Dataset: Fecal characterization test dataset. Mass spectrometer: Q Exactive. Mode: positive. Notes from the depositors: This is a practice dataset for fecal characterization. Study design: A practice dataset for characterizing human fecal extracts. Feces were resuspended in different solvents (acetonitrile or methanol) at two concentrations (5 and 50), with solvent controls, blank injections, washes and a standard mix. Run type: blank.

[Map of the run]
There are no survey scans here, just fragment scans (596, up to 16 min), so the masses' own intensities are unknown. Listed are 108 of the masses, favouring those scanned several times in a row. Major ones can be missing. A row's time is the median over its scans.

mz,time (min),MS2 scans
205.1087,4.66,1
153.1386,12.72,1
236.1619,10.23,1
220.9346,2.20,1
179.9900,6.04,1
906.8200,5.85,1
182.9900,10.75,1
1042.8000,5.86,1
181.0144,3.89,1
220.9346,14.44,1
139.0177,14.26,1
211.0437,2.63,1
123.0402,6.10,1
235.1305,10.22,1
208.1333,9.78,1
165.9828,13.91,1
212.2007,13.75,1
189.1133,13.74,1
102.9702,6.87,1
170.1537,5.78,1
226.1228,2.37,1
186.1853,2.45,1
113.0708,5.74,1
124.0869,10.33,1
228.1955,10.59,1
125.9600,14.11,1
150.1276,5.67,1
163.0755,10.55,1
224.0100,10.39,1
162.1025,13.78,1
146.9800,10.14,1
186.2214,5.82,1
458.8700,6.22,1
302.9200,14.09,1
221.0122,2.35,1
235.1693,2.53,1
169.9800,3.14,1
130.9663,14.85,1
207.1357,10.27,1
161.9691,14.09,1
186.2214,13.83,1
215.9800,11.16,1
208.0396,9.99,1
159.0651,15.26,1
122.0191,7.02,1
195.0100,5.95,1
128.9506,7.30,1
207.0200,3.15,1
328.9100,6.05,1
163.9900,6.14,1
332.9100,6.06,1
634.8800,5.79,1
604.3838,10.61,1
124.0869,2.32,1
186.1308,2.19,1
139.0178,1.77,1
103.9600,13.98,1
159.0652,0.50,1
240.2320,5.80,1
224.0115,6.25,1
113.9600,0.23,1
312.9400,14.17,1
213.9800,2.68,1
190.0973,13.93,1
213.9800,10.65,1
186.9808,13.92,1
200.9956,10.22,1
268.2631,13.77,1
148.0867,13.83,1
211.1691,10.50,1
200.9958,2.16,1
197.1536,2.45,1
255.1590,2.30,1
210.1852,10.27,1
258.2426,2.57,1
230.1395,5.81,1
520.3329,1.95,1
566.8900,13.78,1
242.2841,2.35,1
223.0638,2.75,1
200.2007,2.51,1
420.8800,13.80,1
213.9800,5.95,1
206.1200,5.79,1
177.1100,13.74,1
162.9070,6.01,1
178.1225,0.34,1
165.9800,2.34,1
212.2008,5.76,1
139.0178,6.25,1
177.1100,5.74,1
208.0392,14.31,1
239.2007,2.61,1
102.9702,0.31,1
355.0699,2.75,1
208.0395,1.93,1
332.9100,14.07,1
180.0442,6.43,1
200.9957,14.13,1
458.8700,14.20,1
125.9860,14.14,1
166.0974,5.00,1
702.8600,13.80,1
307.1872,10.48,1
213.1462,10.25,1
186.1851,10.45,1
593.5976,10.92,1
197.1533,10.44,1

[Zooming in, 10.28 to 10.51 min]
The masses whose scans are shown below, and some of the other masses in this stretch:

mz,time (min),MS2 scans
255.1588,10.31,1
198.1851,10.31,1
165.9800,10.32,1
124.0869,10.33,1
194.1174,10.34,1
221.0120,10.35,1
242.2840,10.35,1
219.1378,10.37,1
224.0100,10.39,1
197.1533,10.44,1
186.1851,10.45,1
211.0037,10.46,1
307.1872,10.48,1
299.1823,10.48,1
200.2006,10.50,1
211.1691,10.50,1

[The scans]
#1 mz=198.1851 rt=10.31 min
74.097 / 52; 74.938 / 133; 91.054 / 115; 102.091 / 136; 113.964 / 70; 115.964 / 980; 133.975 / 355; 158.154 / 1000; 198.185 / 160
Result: Best ion formula, uncertain: C12H24NO+. The call may need more than this one scan. Much of the strong signal is not assigned to this ion.

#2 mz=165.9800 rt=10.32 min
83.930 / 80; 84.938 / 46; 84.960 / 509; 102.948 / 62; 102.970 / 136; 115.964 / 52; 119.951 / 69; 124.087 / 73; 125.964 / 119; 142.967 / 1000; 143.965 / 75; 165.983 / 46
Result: Likely inorganic or metal-containing ion. Estimated probability 0.80.

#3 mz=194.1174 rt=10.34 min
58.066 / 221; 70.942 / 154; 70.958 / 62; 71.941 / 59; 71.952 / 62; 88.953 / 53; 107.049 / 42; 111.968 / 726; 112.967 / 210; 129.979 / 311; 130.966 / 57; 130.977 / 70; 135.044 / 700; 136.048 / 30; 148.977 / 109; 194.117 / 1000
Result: C11H16NO2+; most likely C11H16NO2 as [M]+. No structure assigned.

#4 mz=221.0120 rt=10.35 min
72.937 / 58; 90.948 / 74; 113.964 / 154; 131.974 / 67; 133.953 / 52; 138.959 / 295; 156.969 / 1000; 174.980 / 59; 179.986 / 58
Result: Likely inorganic or metal-containing ion. Estimated probability 0.80.

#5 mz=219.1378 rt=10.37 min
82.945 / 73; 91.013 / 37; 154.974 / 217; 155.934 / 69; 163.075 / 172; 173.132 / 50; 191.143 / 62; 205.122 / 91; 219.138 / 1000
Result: Best ion formula, uncertain: C14H19O2+. The call may need more than this one scan.

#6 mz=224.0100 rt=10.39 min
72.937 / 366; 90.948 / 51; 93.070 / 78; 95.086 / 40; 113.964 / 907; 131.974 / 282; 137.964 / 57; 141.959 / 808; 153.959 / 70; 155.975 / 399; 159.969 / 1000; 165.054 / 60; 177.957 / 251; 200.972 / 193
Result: Likely inorganic or metal-containing ion. Estimated probability 0.80.

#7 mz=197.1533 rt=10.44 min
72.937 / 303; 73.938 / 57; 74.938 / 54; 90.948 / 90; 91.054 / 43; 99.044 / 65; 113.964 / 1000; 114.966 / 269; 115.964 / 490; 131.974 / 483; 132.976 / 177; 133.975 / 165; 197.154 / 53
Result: Likely inorganic or metal-containing ion. Estimated probability 0.80.

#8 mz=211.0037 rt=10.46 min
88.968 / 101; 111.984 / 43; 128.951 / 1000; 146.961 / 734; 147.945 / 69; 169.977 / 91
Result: Likely inorganic or metal-containing ion. Estimated probability 0.80.

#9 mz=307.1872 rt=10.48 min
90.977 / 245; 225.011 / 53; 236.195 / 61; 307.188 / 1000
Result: Best ion formula, uncertain: C16H28NaO4+. Another ion of the same compound would help confirm this.

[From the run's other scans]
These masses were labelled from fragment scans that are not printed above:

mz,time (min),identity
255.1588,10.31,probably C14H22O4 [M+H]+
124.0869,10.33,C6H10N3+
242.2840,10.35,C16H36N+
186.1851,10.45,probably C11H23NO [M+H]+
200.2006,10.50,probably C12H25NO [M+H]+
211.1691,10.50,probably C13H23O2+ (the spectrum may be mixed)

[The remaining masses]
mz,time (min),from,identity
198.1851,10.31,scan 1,tentatively C12H24NO+ (the spectrum may be mixed)
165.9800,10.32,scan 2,probably an inorganic or metal-containing ion
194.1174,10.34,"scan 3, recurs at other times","probably C11H16NO2 [M]+ (perhaps background, or a peak's tail)"
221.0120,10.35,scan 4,probably an inorganic or metal-containing ion
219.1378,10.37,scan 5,tentatively C14H19O2+
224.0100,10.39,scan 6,probably an inorganic or metal-containing ion
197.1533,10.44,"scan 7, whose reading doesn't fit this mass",unknown
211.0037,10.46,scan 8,probably an inorganic or metal-containing ion
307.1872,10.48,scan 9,tentatively C16H28NaO4+
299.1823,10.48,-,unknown